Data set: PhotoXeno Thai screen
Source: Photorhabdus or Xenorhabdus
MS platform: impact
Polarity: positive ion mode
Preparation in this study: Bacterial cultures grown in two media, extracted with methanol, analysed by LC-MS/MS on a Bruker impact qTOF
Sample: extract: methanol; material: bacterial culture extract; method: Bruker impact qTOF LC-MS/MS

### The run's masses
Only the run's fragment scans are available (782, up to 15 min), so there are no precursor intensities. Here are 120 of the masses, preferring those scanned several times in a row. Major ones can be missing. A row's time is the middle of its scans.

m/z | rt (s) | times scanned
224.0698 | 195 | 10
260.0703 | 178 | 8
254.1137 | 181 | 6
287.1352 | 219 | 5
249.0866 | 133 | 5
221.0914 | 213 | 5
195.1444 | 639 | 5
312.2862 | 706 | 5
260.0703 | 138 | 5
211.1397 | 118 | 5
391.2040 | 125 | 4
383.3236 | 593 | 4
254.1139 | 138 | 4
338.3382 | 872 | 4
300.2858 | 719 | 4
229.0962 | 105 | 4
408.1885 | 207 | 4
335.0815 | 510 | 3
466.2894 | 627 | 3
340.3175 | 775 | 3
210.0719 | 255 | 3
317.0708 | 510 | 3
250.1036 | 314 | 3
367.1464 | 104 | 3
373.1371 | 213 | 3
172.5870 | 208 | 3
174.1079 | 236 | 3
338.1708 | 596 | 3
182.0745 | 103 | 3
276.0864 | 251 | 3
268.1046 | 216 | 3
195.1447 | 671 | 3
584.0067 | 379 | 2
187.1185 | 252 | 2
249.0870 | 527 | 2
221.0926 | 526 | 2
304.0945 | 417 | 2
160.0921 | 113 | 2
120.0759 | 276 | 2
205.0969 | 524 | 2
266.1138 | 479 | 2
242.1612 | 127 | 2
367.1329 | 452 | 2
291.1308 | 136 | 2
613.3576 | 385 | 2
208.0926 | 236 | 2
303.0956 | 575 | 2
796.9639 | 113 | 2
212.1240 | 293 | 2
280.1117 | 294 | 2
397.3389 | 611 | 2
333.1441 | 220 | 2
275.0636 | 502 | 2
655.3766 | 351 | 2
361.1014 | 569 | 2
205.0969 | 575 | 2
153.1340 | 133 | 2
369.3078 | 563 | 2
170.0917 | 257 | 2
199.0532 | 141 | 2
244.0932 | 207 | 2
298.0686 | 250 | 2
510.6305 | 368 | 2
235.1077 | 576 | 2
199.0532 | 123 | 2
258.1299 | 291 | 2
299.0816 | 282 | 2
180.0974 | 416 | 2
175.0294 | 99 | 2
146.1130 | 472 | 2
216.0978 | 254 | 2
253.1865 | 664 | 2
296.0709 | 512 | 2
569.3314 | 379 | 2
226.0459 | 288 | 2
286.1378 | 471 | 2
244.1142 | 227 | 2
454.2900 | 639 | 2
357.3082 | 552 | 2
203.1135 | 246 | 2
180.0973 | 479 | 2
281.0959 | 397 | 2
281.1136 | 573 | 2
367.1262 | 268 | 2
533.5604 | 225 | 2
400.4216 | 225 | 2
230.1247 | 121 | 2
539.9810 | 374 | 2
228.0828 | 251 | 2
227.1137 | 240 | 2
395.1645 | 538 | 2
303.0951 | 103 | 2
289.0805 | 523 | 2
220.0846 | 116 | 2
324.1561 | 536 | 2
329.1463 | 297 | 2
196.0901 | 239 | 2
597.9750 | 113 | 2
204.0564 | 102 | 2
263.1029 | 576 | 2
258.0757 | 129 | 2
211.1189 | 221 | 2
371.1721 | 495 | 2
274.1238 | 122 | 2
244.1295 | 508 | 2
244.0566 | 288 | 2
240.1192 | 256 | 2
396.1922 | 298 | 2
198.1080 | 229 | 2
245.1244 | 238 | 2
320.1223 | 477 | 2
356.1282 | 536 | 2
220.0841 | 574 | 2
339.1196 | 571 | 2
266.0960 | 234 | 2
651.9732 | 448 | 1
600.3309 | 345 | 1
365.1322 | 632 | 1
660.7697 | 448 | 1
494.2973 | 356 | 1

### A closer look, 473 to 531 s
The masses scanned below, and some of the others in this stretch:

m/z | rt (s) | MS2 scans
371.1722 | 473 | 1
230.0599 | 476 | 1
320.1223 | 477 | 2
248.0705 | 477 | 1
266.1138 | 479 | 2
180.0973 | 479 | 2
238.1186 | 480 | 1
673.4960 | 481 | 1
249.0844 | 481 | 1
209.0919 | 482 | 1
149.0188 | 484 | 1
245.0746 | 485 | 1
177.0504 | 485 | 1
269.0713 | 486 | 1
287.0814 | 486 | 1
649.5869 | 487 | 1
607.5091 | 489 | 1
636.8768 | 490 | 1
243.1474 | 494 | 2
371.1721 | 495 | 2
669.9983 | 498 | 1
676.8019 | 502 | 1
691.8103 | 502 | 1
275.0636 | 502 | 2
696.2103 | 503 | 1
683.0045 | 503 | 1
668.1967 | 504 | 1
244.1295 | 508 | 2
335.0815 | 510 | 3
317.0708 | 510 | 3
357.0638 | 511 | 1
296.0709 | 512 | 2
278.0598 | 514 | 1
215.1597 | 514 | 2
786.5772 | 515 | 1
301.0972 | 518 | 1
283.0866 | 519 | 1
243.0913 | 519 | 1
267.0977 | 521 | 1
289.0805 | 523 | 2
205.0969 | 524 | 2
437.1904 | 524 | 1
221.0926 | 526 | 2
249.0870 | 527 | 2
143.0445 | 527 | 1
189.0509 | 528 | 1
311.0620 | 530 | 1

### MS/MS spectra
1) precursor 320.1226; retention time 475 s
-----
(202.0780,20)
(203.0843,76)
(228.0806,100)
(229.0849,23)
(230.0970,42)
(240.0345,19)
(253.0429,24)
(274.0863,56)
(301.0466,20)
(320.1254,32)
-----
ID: Reads as metal adduct ion.

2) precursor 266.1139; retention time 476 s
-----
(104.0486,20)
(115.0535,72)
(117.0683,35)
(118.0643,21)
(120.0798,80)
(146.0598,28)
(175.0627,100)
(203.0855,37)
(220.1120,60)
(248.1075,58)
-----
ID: Likely formula C17H15NO2 ([M+H]+, ion C17H16NO2+).
Assigned peaks:
248.1075 = C17H14NO+ (H2O lost)
220.1120 = C16H14N+ (CH2O2 lost)
203.0855 = C16H11+ (CH5NO2 lost)
146.0598 = C9H8NO+
120.0798 = C8H10N+
118.0643 = C8H8N+
117.0683 = C9H9+
115.0535 = C9H7+
104.0486 = C7H6N+

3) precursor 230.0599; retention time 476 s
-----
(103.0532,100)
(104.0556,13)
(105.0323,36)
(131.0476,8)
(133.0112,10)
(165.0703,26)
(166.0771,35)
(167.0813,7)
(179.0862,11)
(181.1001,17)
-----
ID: Ranked ion formulas (unconfirmed): C13H12NOS+, score 0.56. Top candidate: [M+H]+ of C13H11NOS. Under C13H12NOS+: peaks explained: 165.0703 C13H9+, 133.0112 C8H5S+, 131.0476 C9H7O+, 105.0323 C7H5O+, 103.0532 C8H7+.

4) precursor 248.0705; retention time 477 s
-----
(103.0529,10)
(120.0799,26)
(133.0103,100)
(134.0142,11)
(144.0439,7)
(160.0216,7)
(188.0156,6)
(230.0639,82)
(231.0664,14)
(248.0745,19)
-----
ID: Ranked ion formulas (unconfirmed): C13H14NO2S+, score 0.25.

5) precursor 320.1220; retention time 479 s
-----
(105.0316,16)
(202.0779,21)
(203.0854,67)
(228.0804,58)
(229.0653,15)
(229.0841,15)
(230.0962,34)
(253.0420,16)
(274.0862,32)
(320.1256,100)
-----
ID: Reads as metal adduct ion.

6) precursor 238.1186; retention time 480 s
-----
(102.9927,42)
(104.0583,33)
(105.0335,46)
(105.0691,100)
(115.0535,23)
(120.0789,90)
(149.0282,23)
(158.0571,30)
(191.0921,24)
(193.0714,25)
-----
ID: Tentative composition C14H17NNaO+. Another ion of the same compound would help confirm this. Much of the strong signal is not assigned to this ion.

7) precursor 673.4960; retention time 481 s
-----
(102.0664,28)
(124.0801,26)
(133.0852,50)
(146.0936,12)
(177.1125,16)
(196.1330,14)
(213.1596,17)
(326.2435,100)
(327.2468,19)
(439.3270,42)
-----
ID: Tentatively CNC(C(=O)NC(C(=O)N(C)C(C(=O)N(C)C(C(=O)N(C)C(C(=O)NCCc1ccccc1)C(C)C)C(C)C)C(C)C)C(C)C)C(C)C or a related isomer (C37H64N6O5, [M+H]+). Likely class: Carboxylic acids and derivatives.
Possible structures for C37H64N6O5 [M+H]+ (probability):
32% CNC(C(=O)NC(C(=O)N(C)C(C(=O)N(C)C(C(=O)N(C)C(C(=O)NCCc1ccccc1)C(C)C)C(C)C)C(C)C)C(C)C)C(C)C
68% other
Assigned peaks:
213.1596 = C11H21N2O2+
196.1330 = C11H18NO2+
102.0664 = C3H8N3O+

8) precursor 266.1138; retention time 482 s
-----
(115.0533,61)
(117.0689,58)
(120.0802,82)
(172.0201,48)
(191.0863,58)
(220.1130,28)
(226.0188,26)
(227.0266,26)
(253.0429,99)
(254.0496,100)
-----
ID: Tentative composition C17H16NO2+. This scan alone may not settle the call. Much of the strong signal is not assigned to this ion.

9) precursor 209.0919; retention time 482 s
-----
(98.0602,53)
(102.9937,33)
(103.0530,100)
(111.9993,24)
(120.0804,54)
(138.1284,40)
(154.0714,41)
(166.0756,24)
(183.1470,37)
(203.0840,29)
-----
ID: Ranked ion formulas (unconfirmed): C10H13N2O3+, score 0.31.

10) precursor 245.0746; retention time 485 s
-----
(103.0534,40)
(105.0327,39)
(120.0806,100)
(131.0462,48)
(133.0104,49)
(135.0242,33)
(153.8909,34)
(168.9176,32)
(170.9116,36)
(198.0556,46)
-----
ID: No confident match or formula.

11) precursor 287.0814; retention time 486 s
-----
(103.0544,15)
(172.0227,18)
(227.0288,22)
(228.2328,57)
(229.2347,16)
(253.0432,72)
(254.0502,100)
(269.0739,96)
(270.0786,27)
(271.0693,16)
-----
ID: Ranked ion formulas (unconfirmed): C9H16N2NaO7+, score 0.24.

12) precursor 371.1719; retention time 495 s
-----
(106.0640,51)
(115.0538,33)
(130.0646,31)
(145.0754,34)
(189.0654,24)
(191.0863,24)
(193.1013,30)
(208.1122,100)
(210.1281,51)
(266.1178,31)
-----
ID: Ranked ion formulas (unconfirmed): C24H23N2O2+, score 0.73; C16H27N4O4S+, score 0.10. Top candidate: [M+H]+ of C24H22N2O2. Under C24H23N2O2+: peaks explained: 266.1178 C17H16NO2+, 210.1281 C15H16N+, 208.1122 C15H14N+, 193.1013 C15H13+, 191.0863 C15H11+, 189.0654 C10H9N2O2+, 145.0754 C9H9N2+, 130.0646 C9H8N+, 115.0538 C9H7+, 106.0640 C7H8N+.

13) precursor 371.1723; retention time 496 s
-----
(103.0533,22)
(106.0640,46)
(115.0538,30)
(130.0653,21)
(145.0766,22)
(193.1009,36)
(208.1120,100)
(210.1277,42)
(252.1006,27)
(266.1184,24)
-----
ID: Ranked ion formulas (unconfirmed): C24H23N2O2+, score 0.77; C16H27N4O4S+, score 0.09. Under C24H23N2O2+: assigned ions: 266.1184 C17H16NO2+, 252.1006 C16H14NO2+, 210.1277 C15H16N+, 208.1120 C15H14N+, 193.1009 C15H13+, 145.0766 C9H9N2+, 130.0653 C9H8N+, 115.0538 C9H7+, 106.0640 C7H8N+, 103.0533 C8H7+.

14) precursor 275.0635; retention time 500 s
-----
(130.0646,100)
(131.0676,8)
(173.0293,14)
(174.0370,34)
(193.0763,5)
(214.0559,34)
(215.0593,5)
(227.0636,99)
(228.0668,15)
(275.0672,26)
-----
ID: Ion C13H11N2O5+; neutral C13H10N2O5, RDBE 10; structure open.
Assigned peaks:
275.0672 = precursor
130.0646 = C9H8N+

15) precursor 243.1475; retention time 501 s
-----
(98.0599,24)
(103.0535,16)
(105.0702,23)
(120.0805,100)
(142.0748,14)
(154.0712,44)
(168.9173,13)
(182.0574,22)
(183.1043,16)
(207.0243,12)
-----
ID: No confident match or formula.

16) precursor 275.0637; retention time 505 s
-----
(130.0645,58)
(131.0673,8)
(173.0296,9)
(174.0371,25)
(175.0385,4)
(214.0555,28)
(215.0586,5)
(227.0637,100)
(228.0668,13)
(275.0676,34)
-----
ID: Best formula C13H10N2O5 as [M+H]+; not identified further.
Assigned peaks:
275.0676 = precursor
130.0645 = C9H8N+

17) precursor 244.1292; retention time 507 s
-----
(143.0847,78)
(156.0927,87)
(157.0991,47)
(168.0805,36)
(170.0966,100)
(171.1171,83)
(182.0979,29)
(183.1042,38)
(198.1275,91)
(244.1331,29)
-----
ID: Likely formula C15H17NO2 ([M+H]+, ion C15H18NO2+).
Assigned peaks:
244.1331 = precursor
198.1275 = C14H16N+ (CH2O2 lost)
171.1171 = C13H15+ (C2H3NO2 lost)
170.0966 = C12H12N+ (C3H6O2 lost)
168.0805 = C12H10N+ (C3H8O2 lost)
157.0991 = C12H13+ (C3H5NO2 lost)
143.0847 = C11H11+

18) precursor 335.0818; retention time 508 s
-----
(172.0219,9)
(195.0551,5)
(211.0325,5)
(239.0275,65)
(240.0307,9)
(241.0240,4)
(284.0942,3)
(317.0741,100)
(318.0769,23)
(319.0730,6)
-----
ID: Likely formula C19H14N2O2S ([M+H]+, ion C19H15N2O2S+).
Assigned peaks:
317.0741 = C19H13N2OS+ (H2O lost)
239.0275 = C13H7N2OS+ (C6H8O lost)
211.0325 = C12H7N2S+
195.0551 = C12H7N2O+
172.0219 = C10H6NS+

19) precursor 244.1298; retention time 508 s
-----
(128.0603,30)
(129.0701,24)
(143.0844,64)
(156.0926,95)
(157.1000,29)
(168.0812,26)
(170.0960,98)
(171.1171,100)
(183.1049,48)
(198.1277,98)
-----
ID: Likely formula C15H17NO2 ([M+H]+, ion C15H18NO2+).
Assigned peaks:
198.1277 = C14H16N+ (CH2O2 lost)
171.1171 = C13H15+ (C2H3NO2 lost)
170.0960 = C12H12N+ (C3H6O2 lost)
168.0812 = C12H10N+ (C3H8O2 lost)
157.1000 = C12H13+ (C3H5NO2 lost)
143.0844 = C11H11+
129.0701 = C10H9+

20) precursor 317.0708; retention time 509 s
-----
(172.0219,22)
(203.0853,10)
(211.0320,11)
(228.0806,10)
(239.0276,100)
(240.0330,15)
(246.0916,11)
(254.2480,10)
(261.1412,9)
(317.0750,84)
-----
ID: Tentative composition C19H13N2OS+. Another ion of the same compound would help confirm this.
Assigned peaks:
317.0750 = precursor
246.0916 = C17H12NO+ (C2HNS lost)
239.0276 = C13H7N2OS+ (C6H6 lost)
228.0806 = C17H10N+ (C2H3NOS lost)
211.0320 = C12H7N2S+
203.0853 = C16H11+
172.0219 = C10H6NS+

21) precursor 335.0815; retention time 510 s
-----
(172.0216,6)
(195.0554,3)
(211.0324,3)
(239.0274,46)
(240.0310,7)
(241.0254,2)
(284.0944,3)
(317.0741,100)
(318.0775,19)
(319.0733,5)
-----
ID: Likely formula C19H14N2O2S ([M+H]+, ion C19H15N2O2S+).
Assigned peaks:
317.0741 = C19H13N2OS+ (H2O lost)
239.0274 = C13H7N2OS+ (C6H8O lost)
172.0216 = C10H6NS+

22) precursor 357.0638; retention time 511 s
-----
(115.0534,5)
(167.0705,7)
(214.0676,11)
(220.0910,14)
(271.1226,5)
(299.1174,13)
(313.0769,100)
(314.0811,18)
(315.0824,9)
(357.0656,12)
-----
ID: Appears at about the same time as scan 18, and together they fit one molecule, C19H14N2O2S, as [M+H]+ there and [M+Na]+ here. So this ion is probably C19H14N2NaO2S+.
Assigned peaks:
357.0656 = precursor
313.0769 = C18H14N2NaS+ (CO2 lost)
214.0676 = C13H12NS+
115.0534 = C9H7+

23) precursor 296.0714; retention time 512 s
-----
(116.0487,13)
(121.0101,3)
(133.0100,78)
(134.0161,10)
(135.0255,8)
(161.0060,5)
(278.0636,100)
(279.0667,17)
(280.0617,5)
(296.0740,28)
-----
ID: Ranked ion formulas (unconfirmed): C17H14NO2S+, score 0.51. Top candidate: [M+H]+ of C17H13NO2S. Under C17H14NO2S+: peaks explained: 278.0636 C17H12NOS+, 161.0060 C9H5OS+, 135.0255 C8H7S+, 133.0100 C8H5S+, 116.0487 C8H6N+. Neutral losses: H2O to 278.0636.

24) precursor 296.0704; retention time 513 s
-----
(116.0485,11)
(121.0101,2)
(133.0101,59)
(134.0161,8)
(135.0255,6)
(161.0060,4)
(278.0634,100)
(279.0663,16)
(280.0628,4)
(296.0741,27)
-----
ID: Ranked ion formulas (unconfirmed): C17H14NO2S+, score 0.31.

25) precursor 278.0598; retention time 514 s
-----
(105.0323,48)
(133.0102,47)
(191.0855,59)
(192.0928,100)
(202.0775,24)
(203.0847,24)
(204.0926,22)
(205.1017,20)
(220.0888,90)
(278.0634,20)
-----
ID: Ranked ion formulas (unconfirmed): C17H12NOS+, score 0.20.

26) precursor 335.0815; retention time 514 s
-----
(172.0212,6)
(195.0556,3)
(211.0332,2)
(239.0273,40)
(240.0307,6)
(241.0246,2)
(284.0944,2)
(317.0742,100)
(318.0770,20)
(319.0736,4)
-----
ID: Likely formula C19H14N2O2S ([M+H]+, ion C19H15N2O2S+).
Assigned peaks:
317.0742 = C19H13N2OS+ (H2O lost)
239.0273 = C13H7N2OS+ (C6H8O lost)
172.0212 = C10H6NS+

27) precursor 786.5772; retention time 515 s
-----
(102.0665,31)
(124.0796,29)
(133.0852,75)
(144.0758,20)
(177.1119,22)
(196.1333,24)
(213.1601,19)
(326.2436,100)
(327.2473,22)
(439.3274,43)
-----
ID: Likely formula C43H75N7O6 ([M+H]+, ion C43H76N7O6+). Likely class: Carboxylic acids and derivatives. This scan alone may not settle the call.
Possible structures for C43H75N7O6 [M+H]+ (probability):
23% CNC(C(=O)NC(C(=O)N(C)C(C(=O)N(C)C(C(=O)N(C)C(C(=O)N(C)C(C(=O)NCCc1ccccc1)C(C)C)C(C)C)C(C)C)C(C)C)C(C)C)C(C)C
3% CC(C)C(N)C(=O)N(C)C(C(=O)N(C)C(C(=O)N(C)C(C(=O)N(C)C(C(=O)N(C)C(C(=O)NCCc1ccccc1)C(C)C)C(C)C)C(C)C)C(C)C)C(C)C (in silico)
74% other
Assigned peaks:
196.1333 = C11H18NO2+
102.0665 = C3H8N3O+

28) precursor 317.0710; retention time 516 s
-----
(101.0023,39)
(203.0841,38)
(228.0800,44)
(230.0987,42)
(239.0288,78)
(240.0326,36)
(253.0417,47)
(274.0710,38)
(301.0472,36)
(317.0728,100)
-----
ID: Tentative composition C19H13N2OS+. Another ion of the same compound would help confirm this.

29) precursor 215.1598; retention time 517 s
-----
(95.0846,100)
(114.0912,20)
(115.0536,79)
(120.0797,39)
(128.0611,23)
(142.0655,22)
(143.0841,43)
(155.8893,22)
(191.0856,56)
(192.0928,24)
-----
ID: No confident match or formula.

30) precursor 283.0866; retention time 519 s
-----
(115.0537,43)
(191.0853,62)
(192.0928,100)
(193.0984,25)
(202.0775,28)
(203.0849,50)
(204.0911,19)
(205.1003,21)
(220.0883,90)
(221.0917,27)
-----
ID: Reads as calcium adduct ion (CaC15H17NO2+).

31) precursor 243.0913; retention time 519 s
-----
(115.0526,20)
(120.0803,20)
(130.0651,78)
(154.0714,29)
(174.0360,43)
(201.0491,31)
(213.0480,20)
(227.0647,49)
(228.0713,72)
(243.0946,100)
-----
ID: Ranked ion formulas (unconfirmed): C14H15N2S+, score 0.13.

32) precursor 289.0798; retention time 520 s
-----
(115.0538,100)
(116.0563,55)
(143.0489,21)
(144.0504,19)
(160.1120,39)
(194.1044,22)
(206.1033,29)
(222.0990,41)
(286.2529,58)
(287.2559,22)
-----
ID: Tentative composition C17H14NaO3+. Another ion of the same compound would help confirm this. Much of the strong signal is not assigned to this ion.

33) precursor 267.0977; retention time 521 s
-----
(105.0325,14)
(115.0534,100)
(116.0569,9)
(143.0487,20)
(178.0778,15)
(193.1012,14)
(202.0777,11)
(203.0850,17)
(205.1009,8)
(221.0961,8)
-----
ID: Ranked ion formulas (unconfirmed): C17H15O3+, score 0.54. Under C17H15O3+: fragments: 221.0961 C16H13O+, 205.1009 C16H13+, 203.0850 C16H11+, 193.1012 C15H13+, 143.0487 C10H7O+, 115.0534 C9H7+, 105.0325 C7H5O+.

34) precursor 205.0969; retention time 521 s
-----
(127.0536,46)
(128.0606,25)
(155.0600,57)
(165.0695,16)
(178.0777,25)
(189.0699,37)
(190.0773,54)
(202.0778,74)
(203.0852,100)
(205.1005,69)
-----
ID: Tentative composition C16H13+.

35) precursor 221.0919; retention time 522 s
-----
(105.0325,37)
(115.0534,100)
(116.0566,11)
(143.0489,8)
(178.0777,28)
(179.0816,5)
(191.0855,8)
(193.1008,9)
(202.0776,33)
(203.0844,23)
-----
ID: Likely formula C16H12O ([M+H]+, ion C16H13O+).
Possible structures for C16H12O [M+H]+ (probability):
14% 2,5-diphenylfuran, c1ccc(-c2ccc(-c3ccccc3)o2)cc1
10% 2-benzylidene-3H-inden-1-one, O=C1C(=Cc2ccccc2)Cc2ccccc21
5% 2,4-diphenylfuran, c1ccc(-c2coc(-c3ccccc3)c2)cc1
71% other
Assigned peaks:
203.0844 = C16H11+ (H2O lost)
193.1008 = C15H13+ (CO lost)
191.0855 = C15H11+ (CH2O lost)
143.0489 = C10H7O+ (C6H6 lost)
115.0534 = C9H7+
105.0325 = C7H5O+

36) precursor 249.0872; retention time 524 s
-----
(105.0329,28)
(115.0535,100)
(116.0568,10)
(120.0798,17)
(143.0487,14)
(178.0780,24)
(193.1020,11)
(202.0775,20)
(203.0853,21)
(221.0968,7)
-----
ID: Ranked ion formulas (unconfirmed): C17H13O2+, score 0.42; C9H17N2O4S+, score 0.11.

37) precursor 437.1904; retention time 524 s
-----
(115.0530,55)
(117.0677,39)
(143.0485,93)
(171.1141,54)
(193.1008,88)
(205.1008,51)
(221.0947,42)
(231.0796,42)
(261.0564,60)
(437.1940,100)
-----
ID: Tentative composition C24H30NaO6+. Another ion of the same compound would help confirm this.
Assigned peaks:
437.1940 = precursor
231.0796 = C17H11O+
205.1008 = C16H13+
193.1008 = C15H13+
143.0485 = C10H7O+

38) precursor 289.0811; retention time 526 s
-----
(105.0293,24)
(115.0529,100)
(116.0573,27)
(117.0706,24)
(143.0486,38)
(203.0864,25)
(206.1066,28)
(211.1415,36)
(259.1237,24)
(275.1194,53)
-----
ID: Tentative composition C17H14NaO3+. Another ion of the same compound would help confirm this. Much of the strong signal is not assigned to this ion.

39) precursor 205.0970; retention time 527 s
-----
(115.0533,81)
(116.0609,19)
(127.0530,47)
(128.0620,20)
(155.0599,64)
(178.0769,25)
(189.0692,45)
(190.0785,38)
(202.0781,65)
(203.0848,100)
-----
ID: Tentative composition C16H13+.
Assigned peaks:
189.0692 = C15H9+ (CH4 lost)
127.0530 = C10H7+ (C6H6 lost)
115.0533 = C9H7+ (C7H6 lost)

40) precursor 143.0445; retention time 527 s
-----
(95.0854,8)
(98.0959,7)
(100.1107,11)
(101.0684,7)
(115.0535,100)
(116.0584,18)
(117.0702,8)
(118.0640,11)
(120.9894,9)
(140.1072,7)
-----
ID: Unassigned.

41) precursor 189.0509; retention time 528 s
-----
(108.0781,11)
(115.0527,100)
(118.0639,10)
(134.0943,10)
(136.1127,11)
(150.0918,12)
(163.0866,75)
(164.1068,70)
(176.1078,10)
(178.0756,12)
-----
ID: Neutral losses: C2H2O3 to 115.0527.

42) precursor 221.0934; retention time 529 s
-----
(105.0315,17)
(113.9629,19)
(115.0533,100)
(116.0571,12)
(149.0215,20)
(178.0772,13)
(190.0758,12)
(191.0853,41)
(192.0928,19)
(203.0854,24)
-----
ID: Ion formula C16H13O+; adduct and structure open.
Assigned peaks:
203.0854 = C16H11+ (H2O lost)
191.0853 = C15H11+ (CH2O lost)
115.0533 = C9H7+
105.0315 = C7H5O+

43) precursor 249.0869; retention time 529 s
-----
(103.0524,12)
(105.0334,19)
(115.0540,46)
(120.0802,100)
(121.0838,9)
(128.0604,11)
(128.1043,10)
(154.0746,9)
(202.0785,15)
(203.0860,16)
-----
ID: Ranked ion formulas (unconfirmed): C12H13N2O4+, score 0.24.

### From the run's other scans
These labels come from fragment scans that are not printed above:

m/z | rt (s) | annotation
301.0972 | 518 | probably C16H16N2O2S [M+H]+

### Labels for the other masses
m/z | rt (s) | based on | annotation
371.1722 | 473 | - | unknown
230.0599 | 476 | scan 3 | unknown
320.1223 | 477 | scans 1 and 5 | probably a metal adduct ion
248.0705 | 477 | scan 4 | unknown
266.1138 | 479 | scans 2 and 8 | probably C17H15NO2 [M+H]+
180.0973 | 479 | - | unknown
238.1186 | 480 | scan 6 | tentatively C14H17NNaO+ (the spectrum may be mixed)
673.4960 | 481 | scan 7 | tentatively CNC(C(=O)NC(C(=O)N(C)C(C(=O)N(C)C(C(=O)N(C)C(C(=O)NCCc1ccccc1)C(C)C)C(C)C)C(C)C)C(C)C)C(C)C or an isomer, C37H64N6O5 [M+H]+
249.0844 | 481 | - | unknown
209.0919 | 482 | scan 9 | unknown
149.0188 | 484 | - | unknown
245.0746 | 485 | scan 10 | unknown
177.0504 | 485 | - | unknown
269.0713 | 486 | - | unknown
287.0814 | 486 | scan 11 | unknown
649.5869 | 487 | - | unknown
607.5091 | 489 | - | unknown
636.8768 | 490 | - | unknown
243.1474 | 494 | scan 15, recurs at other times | unknown (perhaps background, or a peak's tail)
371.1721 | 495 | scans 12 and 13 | unknown
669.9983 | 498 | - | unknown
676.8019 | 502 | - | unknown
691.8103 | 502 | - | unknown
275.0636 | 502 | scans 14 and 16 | probably C13H10N2O5 [M+H]+
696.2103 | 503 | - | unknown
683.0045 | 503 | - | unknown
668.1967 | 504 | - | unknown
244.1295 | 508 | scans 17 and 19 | probably C15H17NO2 [M+H]+
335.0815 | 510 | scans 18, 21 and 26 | probably C19H14N2O2S [M+H]+
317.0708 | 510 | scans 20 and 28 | tentatively C19H13N2OS+
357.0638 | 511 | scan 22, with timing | probably [M+Na]+ of the molecule that gives 335.0815 (C19H14N2O2S)
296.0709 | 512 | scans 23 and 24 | unknown
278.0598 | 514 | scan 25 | unknown
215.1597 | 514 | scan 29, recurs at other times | unknown (perhaps background, or a peak's tail)
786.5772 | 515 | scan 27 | probably C43H75N7O6 [M+H]+
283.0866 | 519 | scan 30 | probably a calcium adduct ion
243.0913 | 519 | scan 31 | unknown
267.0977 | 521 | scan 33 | unknown
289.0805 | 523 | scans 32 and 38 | tentatively C17H14NaO3+ (the spectrum may be mixed)
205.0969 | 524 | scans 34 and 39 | tentatively C16H13+
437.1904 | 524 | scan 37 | tentatively C24H30NaO6+
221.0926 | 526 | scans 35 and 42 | probably C16H12O [M+H]+
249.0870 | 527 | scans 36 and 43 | unknown
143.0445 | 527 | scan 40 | unknown
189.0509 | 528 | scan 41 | unknown
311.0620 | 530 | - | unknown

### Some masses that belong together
- At 510 s, 2 masses probably come from one molecule, C19H14N2O2S: 335.0815 [M+H]+ and 357.0638 [M+Na]+.